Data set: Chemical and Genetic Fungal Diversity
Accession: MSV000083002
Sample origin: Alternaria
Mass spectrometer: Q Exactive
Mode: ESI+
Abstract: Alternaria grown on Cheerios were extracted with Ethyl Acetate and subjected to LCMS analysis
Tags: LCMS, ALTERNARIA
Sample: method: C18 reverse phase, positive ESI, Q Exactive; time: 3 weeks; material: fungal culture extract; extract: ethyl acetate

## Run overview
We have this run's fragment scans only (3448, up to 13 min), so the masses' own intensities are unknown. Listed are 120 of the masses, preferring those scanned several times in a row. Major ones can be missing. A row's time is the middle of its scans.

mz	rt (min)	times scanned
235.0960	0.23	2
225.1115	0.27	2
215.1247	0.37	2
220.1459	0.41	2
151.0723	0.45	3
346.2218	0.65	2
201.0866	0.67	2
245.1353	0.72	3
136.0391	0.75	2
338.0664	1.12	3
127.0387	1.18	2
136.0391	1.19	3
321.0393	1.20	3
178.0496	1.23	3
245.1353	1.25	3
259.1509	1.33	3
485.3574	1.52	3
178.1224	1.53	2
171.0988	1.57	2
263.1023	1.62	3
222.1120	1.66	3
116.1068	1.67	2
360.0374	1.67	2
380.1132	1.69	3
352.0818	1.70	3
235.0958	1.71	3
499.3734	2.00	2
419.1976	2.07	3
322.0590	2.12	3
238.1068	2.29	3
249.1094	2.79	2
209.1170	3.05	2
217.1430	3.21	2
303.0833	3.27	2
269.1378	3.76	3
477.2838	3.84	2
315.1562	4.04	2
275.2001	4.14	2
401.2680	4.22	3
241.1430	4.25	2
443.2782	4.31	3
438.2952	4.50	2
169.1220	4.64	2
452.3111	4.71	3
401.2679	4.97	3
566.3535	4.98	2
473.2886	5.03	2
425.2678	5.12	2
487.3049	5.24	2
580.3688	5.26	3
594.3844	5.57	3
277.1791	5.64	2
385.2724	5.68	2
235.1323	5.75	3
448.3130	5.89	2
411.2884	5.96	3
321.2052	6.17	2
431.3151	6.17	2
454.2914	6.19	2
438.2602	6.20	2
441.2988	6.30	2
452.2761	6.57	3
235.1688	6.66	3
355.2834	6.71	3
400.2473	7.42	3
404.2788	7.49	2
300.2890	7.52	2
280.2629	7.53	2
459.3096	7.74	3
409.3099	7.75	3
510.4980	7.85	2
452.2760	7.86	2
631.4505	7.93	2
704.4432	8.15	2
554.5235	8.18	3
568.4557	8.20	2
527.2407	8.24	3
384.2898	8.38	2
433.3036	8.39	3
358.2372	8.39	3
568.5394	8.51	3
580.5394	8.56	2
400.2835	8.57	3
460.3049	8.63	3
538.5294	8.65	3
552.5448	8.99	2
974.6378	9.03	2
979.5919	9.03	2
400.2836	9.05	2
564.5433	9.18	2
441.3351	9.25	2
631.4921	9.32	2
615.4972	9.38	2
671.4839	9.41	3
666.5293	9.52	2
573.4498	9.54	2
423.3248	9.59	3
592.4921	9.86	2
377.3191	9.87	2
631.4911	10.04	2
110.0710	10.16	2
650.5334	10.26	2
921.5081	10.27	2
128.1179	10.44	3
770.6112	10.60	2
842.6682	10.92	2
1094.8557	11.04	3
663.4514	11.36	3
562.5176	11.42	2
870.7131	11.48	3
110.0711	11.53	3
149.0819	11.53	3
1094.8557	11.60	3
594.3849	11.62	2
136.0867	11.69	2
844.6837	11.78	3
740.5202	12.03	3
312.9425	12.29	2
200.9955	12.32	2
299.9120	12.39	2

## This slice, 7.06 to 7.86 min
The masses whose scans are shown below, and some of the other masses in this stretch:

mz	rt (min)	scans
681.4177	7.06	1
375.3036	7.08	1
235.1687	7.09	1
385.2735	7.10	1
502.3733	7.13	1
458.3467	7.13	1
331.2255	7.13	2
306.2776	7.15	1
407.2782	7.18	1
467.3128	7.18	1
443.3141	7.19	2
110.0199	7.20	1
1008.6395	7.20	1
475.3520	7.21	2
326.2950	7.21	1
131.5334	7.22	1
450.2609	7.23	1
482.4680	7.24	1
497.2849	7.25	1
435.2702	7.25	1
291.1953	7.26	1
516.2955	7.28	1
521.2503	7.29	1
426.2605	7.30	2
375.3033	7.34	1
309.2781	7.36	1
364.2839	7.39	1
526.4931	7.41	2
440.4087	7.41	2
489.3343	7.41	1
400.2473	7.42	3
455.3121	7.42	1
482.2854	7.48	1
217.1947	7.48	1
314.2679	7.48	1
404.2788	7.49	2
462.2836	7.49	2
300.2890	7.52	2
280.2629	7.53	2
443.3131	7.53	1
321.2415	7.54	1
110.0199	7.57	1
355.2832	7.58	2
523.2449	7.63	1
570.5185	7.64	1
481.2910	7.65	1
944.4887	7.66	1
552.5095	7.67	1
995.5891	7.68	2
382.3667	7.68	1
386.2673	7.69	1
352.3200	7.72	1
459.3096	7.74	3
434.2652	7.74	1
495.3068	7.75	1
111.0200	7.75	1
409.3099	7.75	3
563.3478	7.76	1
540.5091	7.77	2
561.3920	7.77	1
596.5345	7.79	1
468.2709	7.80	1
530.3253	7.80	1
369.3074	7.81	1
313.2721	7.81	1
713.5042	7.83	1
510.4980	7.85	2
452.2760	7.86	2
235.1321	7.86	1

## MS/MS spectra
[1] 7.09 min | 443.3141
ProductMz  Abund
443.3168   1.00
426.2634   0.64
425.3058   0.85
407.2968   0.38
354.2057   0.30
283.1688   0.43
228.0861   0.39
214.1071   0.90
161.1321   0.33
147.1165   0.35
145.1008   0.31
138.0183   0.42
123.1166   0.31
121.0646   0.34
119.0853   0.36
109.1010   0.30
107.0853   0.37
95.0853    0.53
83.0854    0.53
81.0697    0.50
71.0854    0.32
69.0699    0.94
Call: Tentative composition C28H43O4+.
Fragment ions: m/z 69.0699 C5H9+ | m/z 71.0854 C5H11+ | m/z 81.0697 C6H9+ | m/z 83.0854 C6H11+ | m/z 95.0853 C7H11+ | m/z 107.0853 C8H11+ | m/z 109.1010 C8H13+ | m/z 119.0853 C9H11+ | m/z 121.0646 C8H9O+ | m/z 123.1166 C9H15+ | m/z 145.1008 C11H13+ | m/z 147.1165 C11H15+ | m/z 161.1321 C12H17+ | m/z 283.1688 C19H23O2+ | m/z 443.3168 precursor

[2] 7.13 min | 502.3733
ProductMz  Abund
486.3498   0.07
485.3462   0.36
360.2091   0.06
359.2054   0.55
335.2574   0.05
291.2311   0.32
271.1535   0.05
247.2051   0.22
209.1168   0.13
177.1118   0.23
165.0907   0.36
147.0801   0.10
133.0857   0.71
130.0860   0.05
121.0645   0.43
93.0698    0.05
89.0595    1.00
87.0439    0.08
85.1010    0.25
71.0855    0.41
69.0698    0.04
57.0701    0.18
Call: Ion C27H52NO7+, likely [M+NH4]+ of C27H48O7; structure open. Likely class: Benzene and substituted derivatives.
Chance of each structure for C27H48O7 [M+NH4]+: 21% CCCCCCC(C)(C)c1ccc(OCCOCCOCCOCCOCCOCCO)cc1 | 14% CCCCCCCCCc1ccc(OCCOCCOCCOCCOCCOCCO)cc1 | 65% something else
Fragment ions: m/z 57.0701 C4H9+ | m/z 69.0698 C5H9+ | m/z 71.0855 C5H11+ | m/z 85.1010 C6H13+ | m/z 87.0439 C4H7O2+ | m/z 93.0698 C7H9+ | m/z 121.0645 C8H9O+ | m/z 147.0801 C10H11O+ | m/z 165.0907 C10H13O2+ | m/z 209.1168 C12H17O3+ | m/z 247.2051 C17H27O+ | m/z 271.1535 C14H23O5+ | m/z 359.2054 C18H31O7+ | m/z 485.3462 C27H49O7+

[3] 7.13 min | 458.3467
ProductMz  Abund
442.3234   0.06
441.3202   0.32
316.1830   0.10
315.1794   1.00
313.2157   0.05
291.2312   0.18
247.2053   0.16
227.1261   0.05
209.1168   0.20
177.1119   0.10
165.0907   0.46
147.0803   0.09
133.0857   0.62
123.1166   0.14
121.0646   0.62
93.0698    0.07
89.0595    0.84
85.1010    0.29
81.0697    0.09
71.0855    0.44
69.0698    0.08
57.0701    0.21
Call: Ion C25H48NO6+, likely [M+NH4]+ of C25H44O6; structure open. Likely class: Benzene and substituted derivatives.
Chance of each structure for C25H44O6 [M+NH4]+: 28% CCCCCCC(C)(C)c1ccc(OCCOCCOCCOCCOCCO)cc1 | 14% CCCCCCCCCc1ccc(OCCOCCOCCOCCOCCO)cc1 | 58% something else
Fragment ions: m/z 57.0701 C4H9+ | m/z 69.0698 C5H9+ | m/z 71.0855 C5H11+ | m/z 81.0697 C6H9+ | m/z 85.1010 C6H13+ | m/z 93.0698 C7H9+ | m/z 121.0646 C8H9O+ | m/z 123.1166 C9H15+ | m/z 147.0803 C10H11O+ | m/z 165.0907 C10H13O2+ | m/z 209.1168 C12H17O3+ | m/z 247.2053 C17H27O+ | m/z 315.1794 C16H27O6+ | m/z 441.3202 C25H45O6+

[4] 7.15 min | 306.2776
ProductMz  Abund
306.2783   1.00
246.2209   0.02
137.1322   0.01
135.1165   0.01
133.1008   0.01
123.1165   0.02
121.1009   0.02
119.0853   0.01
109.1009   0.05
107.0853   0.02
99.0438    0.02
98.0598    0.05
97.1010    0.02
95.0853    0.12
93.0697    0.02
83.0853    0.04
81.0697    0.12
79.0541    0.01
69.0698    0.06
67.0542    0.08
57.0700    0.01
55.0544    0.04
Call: Tentative composition C20H36NO+.
Fragment ions: m/z 55.0544 C4H7+ | m/z 57.0700 C4H9+ | m/z 67.0542 C5H7+ | m/z 69.0698 C5H9+ | m/z 79.0541 C6H7+ | m/z 81.0697 C6H9+ | m/z 83.0853 C6H11+ | m/z 93.0697 C7H9+ | m/z 95.0853 C7H11+ | m/z 97.1010 C7H13+ | m/z 98.0598 C5H8NO+ | m/z 107.0853 C8H11+ | m/z 109.1009 C8H13+ | m/z 119.0853 C9H11+ | m/z 123.1165 C9H15+ | m/z 133.1008 C10H13+ | m/z 135.1165 C10H15+ | m/z 137.1322 C10H17+ | m/z 246.2209 C17H28N+ | m/z 306.2783 precursor

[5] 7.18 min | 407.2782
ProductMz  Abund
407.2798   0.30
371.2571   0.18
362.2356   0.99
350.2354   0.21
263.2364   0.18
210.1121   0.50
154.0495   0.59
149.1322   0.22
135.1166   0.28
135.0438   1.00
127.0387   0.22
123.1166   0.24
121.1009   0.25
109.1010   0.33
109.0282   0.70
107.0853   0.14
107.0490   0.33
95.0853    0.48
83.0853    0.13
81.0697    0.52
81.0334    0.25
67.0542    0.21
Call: Tentative composition C24H39O5+. This ion alone may not settle the call.
Fragment ions: m/z 67.0542 C5H7+ | m/z 81.0334 C5H5O+ | m/z 81.0697 C6H9+ | m/z 83.0853 C6H11+ | m/z 95.0853 C7H11+ | m/z 107.0490 C7H7O+ | m/z 107.0853 C8H11+ | m/z 109.0282 C6H5O2+ | m/z 109.1010 C8H13+ | m/z 123.1166 C9H15+ | m/z 127.0387 C6H7O3+ | m/z 135.0438 C8H7O2+ | m/z 135.1166 C10H15+ | m/z 149.1322 C11H17+ | m/z 263.2364 C18H31O+ | m/z 371.2571 C24H35O3+ | m/z 407.2798 precursor

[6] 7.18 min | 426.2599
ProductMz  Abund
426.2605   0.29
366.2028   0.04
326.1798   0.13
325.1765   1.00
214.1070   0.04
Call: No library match. Ranked ion formulas (unconfirmed): C19H41NO7P+ 0.73. Top candidate: [M+H]+ of C19H40NO7P. Assuming C19H41NO7P+: fragment formulas: 366.2028 C16H33NO6P+, 325.1765 C14H30O6P+, 214.1070 C10H16NO4+.

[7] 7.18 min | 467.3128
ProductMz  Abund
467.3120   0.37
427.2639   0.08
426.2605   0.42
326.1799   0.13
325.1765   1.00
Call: Tentative composition C28H44NaO4+.
Fragment ions: m/z 325.1765 C19H26NaO3+ | m/z 467.3120 precursor

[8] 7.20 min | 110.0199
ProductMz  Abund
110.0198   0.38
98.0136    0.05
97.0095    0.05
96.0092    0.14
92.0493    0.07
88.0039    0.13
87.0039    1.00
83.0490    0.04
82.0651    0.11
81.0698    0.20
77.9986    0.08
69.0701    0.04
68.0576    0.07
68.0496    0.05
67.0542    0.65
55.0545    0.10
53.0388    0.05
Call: Reads as inorganic or metal-containing ion. A better scan would help confirm this.

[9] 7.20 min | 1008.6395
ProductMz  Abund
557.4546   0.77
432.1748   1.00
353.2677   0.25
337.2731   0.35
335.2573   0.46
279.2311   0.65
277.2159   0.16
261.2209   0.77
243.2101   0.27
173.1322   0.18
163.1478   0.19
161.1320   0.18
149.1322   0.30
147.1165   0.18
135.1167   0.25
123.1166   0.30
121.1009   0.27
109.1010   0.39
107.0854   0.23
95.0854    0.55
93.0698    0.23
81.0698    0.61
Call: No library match. No formula scored well. Low-mass fragments fit 173.1322 C13H17+, 163.1478 C12H19+, 161.1320 C12H17+, 149.1322 C11H17+, 147.1165 C11H15+, 135.1167 C10H15+, 123.1166 C9H15+, 109.1010 C8H13+, 107.0854 C8H11+, 95.0854 C7H11+, 93.0698 C7H9+, 81.0698 C6H9+.

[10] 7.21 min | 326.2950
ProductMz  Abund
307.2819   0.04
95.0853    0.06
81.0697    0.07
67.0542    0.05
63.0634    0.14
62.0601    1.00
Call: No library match. No formula scored well. Low-mass fragments fit 95.0853 C7H11+, 81.0697 C6H9+, 67.0542 C5H7+, 62.0601 C2H8NO+.

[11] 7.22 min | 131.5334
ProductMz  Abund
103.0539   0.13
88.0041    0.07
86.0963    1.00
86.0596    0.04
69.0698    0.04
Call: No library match. No formula scored well.

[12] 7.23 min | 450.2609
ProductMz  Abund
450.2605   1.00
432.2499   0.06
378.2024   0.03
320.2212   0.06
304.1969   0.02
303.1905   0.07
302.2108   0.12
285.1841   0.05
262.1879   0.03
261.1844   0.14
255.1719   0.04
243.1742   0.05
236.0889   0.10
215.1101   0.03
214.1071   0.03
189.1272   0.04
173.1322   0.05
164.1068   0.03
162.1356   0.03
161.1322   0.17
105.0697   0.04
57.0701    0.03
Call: Tentative composition C28H36NO4+. A better scan would help confirm this.
Fragment ions: m/z 57.0701 C4H9+ | m/z 105.0697 C8H9+ | m/z 161.1322 C12H17+ | m/z 164.1068 C10H14NO+ | m/z 173.1322 C13H17+ | m/z 189.1272 C13H17O+ | m/z 214.1071 C10H16NO4+ | m/z 243.1742 C17H23O+ | m/z 261.1844 C17H25O2+ | m/z 285.1841 C19H25O2+ | m/z 302.2108 C19H28NO2+ | m/z 320.2212 C19H30NO3+ | m/z 450.2605 precursor

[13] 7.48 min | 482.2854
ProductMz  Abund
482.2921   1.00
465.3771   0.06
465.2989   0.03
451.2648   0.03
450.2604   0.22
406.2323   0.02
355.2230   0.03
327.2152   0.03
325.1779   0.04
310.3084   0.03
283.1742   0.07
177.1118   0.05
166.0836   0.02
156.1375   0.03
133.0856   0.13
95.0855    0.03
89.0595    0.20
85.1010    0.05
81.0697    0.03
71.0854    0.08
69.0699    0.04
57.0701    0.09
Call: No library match. Ranked ion formulas (unconfirmed): C22H45NO8P+ 0.17; C24H40N3O7+ 0.09. Mass differences fit CH4O to 450.2604. Low-mass fragments fit 156.1375 C9H18NO+, 133.0856 C6H13O3+, 95.0855 C7H11+, 89.0595 C4H9O2+, 85.1010 C6H13+, 81.0697 C6H9+, 71.0854 C5H11+, 69.0699 C5H9+, 57.0701 C4H9+. Commonly read as 133.0856 (polyethylene glycol unit), 89.0595 (polyethylene glycol unit), though other structures fit.

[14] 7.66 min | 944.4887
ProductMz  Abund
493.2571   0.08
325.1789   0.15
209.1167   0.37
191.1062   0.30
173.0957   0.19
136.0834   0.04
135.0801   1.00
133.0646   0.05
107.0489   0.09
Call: Ion C57H70NO11+, likely [M+NH4]+ of C57H66O11; structure open.
Chance of each structure for C57H66O11 [M+NH4]+: 16% CC(C)(c1ccc(OCC(O)CO)cc1)c1ccc(OCC(O)COc2ccc(C(C)(C)c3ccc(OCC(O)COc4ccc(C(C)(C)c5ccc(OCC6CO6)cc5)cc4)cc3)cc2)cc1 (in silico) | 84% something else
Fragment ions: m/z 107.0489 C7H7O+ | m/z 133.0646 C9H9O+ | m/z 135.0801 C9H11O+ | m/z 173.0957 C12H13O+ | m/z 191.1062 C12H15O2+ | m/z 209.1167 C12H17O3+ | m/z 325.1789 C21H25O3+ | m/z 493.2571 C30H37O6+

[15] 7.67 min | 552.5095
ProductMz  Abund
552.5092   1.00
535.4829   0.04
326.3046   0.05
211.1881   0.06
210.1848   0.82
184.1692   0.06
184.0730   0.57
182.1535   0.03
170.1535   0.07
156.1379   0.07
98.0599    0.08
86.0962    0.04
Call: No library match. No formula scored well. Low-mass fragments fit 170.1535 C10H20NO+, 156.1379 C9H18NO+, 98.0599 C5H8NO+, 86.0962 C5H12N+.

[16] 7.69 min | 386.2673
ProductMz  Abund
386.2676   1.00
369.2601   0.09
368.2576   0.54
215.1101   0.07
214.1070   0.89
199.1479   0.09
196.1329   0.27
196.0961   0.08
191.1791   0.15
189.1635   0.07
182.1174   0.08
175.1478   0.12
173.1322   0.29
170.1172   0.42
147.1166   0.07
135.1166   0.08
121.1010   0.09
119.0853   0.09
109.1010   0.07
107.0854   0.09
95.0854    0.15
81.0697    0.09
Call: Ion C24H36NO3+, likely [M+H]+ of C24H35NO3; structure open.
Fragment ions: m/z 81.0697 C6H9+ | m/z 95.0854 C7H11+ | m/z 107.0854 C8H11+ | m/z 109.1010 C8H13+ | m/z 119.0853 C9H11+ | m/z 135.1166 C10H15+ | m/z 147.1166 C11H15+ | m/z 170.1172 C9H16NO2+ | m/z 173.1322 C13H17+ | m/z 175.1478 C13H19+ | m/z 182.1174 C10H16NO2+ | m/z 189.1635 C14H21+ | m/z 191.1791 C14H23+ | m/z 196.0961 C10H14NO3+ | m/z 196.1329 C11H18NO2+ | m/z 199.1479 C15H19+ | m/z 368.2576 C24H34NO2+ | m/z 386.2676 precursor

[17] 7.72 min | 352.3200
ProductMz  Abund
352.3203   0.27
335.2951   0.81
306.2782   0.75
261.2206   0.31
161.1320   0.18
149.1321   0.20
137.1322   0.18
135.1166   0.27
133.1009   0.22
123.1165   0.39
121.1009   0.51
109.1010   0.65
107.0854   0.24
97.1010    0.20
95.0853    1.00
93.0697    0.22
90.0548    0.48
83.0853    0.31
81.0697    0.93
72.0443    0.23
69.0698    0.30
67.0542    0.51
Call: Ion formula C22H42NO2+; adduct and structure open.
Fragment ions: m/z 67.0542 C5H7+ | m/z 69.0698 C5H9+ | m/z 72.0443 C3H6NO+ | m/z 81.0697 C6H9+ | m/z 83.0853 C6H11+ | m/z 90.0548 C3H8NO2+ | m/z 93.0697 C7H9+ | m/z 95.0853 C7H11+ | m/z 97.1010 C7H13+ | m/z 107.0854 C8H11+ | m/z 109.1010 C8H13+ | m/z 123.1165 C9H15+ | m/z 133.1009 C10H13+ | m/z 135.1166 C10H15+ | m/z 137.1322 C10H17+ | m/z 149.1321 C11H17+ | m/z 161.1320 C12H17+ | m/z 306.2782 C20H36NO+ | m/z 352.3203 precursor

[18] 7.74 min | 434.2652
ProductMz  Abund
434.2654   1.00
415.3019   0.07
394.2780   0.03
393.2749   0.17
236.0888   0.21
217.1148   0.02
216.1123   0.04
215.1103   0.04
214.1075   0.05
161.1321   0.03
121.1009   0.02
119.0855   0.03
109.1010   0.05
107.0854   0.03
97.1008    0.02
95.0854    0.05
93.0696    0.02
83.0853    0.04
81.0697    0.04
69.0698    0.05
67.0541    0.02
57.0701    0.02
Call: Ion formula C26H37NNaO3+; adduct and structure open. This ion alone may not settle the call.

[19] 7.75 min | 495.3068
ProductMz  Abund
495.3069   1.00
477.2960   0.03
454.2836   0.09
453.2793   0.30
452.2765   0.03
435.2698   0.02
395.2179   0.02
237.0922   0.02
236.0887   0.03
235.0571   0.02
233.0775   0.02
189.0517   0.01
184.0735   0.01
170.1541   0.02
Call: Ion formula C29H44NaO5+; adduct and structure open. This ion alone may not settle the call.

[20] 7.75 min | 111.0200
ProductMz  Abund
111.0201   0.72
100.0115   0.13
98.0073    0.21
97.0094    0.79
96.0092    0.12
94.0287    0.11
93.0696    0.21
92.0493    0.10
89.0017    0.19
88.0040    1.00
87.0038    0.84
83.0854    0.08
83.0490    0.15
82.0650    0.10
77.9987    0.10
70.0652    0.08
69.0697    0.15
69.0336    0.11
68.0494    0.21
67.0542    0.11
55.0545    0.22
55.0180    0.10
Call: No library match. No formula scored well. Low-mass fragments fit 55.0180 C3H3O+.

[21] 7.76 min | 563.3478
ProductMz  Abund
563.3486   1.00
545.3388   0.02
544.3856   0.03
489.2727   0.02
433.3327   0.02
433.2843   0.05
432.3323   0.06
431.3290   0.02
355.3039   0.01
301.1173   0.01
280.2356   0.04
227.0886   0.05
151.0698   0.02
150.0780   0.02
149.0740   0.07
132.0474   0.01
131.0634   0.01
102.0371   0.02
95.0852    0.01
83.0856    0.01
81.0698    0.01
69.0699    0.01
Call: Ion C29H52N2NaO5S+, likely [M+Na]+ of C29H52N2O5S; structure open.
Chance of each structure for C29H52N2O5S [M+Na]+: 22% CCCCCC=CCC=CCCCCCCCC(=O)SCCNC(=O)CCNC(=O)C(O)C(C)(C)CO (in silico) | 78% something else
Fragment ions: m/z 69.0699 C5H9+ | m/z 81.0698 C6H9+ | m/z 83.0856 C6H11+ | m/z 95.0852 C7H11+ | m/z 102.0371 C4H8NS+ | m/z 131.0634 C5H11N2S+ | m/z 132.0474 C5H10NOS+ | m/z 149.0740 C5H13N2OS+ | m/z 431.3290 C23H47N2O3S+ | m/z 433.2843 C23H42N2NaO2S+ | m/z 545.3388 C29H50N2NaO4S+ | m/z 563.3486 precursor

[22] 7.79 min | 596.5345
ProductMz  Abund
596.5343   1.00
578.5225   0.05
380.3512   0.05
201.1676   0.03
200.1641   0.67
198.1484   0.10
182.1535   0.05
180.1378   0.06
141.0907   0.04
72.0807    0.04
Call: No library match. Ranked ion formulas (unconfirmed): C35H70N3O4+ 0.34. Low-mass fragments fit 141.0907 C8H13O2+, 72.0807 C4H10N+.

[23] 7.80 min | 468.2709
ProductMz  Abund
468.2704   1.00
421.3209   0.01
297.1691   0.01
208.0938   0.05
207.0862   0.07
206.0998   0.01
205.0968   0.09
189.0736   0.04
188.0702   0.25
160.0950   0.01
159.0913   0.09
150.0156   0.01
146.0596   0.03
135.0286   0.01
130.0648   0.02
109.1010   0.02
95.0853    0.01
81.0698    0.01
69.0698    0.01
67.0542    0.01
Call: Ion C26H39NNaO5+, likely [M+Na]+ of C26H39NO5; structure open. A better scan would help confirm this.
Fragment ions: m/z 67.0542 C5H7+ | m/z 69.0698 C5H9+ | m/z 81.0698 C6H9+ | m/z 95.0853 C7H11+ | m/z 109.1010 C8H13+ | m/z 130.0648 C9H8N+ | m/z 135.0286 C4H7O5+ | m/z 146.0596 C9H8NO+ | m/z 150.0156 C5H5NNaO3+ | m/z 188.0702 C11H10NO2+ | m/z 208.0938 C9H15NNaO3+ | m/z 297.1691 C16H25O5+ | m/z 468.2704 precursor

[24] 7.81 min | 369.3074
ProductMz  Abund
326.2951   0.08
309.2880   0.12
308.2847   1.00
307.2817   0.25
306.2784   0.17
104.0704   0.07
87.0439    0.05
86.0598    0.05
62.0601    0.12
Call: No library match. No formula scored well. Low-mass fragments fit 104.0704 C4H10NO2+, 87.0439 C4H7O2+, 62.0601 C2H8NO+.

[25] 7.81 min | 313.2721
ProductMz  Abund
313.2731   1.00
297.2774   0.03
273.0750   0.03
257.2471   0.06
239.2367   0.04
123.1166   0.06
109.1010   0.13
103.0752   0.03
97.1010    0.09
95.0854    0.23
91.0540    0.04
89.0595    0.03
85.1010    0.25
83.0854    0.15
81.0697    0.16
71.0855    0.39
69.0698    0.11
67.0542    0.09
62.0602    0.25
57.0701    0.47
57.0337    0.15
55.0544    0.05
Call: Tentatively the lipid MG 16:0 (C19H38O4, [M+H-H2O]+).
Fragment ions: m/z 55.0544 C4H7+ | m/z 57.0337 C3H5O+ | m/z 57.0701 C4H9+ | m/z 67.0542 C5H7+ | m/z 69.0698 C5H9+ | m/z 71.0855 C5H11+ | m/z 81.0697 C6H9+ | m/z 83.0854 C6H11+ | m/z 85.1010 C6H13+ | m/z 91.0540 C7H7+ | m/z 95.0854 C7H11+ | m/z 97.1010 C7H13+ | m/z 103.0752 C5H11O2+ | m/z 109.1010 C8H13+ | m/z 123.1166 C9H15+ | m/z 239.2367 C16H31O+ | m/z 257.2471 C16H33O2+ | m/z 313.2731 precursor

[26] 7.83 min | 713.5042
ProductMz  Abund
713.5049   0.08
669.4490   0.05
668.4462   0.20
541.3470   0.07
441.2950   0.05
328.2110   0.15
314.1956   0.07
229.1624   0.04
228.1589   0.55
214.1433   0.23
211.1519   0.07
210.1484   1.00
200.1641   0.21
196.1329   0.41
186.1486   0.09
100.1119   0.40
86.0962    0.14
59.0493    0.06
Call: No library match. Ranked ion formulas (unconfirmed): C37H69N4O9+ 0.77. Assuming C37H69N4O9+: assigned product ions: 668.4462 C35H62N3O9+, 541.3470 C28H49N2O8+, 441.2950 C23H41N2O6+, 328.2110 C17H30NO5+, 314.1956 C16H28NO5+, 228.1589 C12H22NO3+, 214.1433 C11H20NO3+, 210.1484 C12H20NO2+, 200.1641 C11H22NO2+, 196.1329 C11H18NO2+, 186.1486 C10H20NO2+, 100.1119 C6H14N+, 86.0962 C5H12N+, 59.0493 C3H7O+. Mass differences fit C2H7N to 668.4462.

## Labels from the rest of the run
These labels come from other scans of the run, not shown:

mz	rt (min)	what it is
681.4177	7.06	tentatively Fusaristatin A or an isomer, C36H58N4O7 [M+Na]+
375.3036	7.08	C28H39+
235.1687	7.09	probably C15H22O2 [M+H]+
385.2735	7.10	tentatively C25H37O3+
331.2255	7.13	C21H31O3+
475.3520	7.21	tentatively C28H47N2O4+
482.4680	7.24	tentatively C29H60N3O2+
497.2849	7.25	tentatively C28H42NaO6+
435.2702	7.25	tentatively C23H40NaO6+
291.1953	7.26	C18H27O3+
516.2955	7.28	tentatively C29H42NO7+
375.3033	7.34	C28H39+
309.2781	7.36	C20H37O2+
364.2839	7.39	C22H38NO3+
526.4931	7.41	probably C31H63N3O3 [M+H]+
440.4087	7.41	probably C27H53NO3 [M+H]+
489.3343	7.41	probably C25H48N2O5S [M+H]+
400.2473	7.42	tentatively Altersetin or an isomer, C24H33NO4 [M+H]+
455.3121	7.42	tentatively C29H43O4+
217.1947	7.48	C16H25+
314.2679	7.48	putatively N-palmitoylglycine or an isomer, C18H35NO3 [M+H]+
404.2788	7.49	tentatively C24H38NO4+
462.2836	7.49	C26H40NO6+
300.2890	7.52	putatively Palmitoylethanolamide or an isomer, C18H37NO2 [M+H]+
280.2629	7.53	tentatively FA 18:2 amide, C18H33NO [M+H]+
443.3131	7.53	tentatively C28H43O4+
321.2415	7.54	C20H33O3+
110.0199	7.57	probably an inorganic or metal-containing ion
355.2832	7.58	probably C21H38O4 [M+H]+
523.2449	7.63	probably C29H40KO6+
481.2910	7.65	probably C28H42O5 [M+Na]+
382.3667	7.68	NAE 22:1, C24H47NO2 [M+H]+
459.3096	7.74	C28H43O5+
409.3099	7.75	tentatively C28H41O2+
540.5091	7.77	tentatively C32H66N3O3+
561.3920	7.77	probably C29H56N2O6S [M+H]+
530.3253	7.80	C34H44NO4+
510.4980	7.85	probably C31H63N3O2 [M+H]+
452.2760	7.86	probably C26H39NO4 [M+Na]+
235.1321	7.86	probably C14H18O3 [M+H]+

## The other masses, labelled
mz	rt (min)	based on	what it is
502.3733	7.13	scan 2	probably C27H48O7 [M+NH4]+
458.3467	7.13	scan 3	probably C25H44O6 [M+NH4]+
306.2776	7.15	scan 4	tentatively C20H36NO+
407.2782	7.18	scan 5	tentatively C24H39O5+
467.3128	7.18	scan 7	tentatively C28H44NaO4+
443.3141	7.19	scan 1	tentatively C28H43O4+
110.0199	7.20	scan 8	probably an inorganic or metal-containing ion
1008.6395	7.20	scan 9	unknown
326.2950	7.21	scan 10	unknown
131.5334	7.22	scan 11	unknown
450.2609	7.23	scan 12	tentatively C28H36NO4+
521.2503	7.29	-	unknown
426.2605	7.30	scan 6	unknown
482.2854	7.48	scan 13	unknown
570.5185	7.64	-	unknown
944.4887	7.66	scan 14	probably C57H66O11 [M+NH4]+
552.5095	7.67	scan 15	unknown
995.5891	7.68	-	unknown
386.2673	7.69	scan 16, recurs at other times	probably C24H35NO3 [M+H]+ (perhaps background, or a peak's tail)
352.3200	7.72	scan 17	C22H42NO2+
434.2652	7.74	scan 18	probably C26H37NNaO3+
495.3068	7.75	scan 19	probably C29H44NaO5+
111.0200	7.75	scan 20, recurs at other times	unknown (perhaps background, or a peak's tail)
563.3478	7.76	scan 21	probably C29H52N2O5S [M+Na]+
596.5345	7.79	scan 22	unknown
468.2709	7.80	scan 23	probably C26H39NO5 [M+Na]+
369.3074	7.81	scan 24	unknown
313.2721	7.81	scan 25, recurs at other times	tentatively MG 16:0, C19H38O4 [M+H-H2O]+ (perhaps background, or a peak's tail)
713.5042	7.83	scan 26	unknown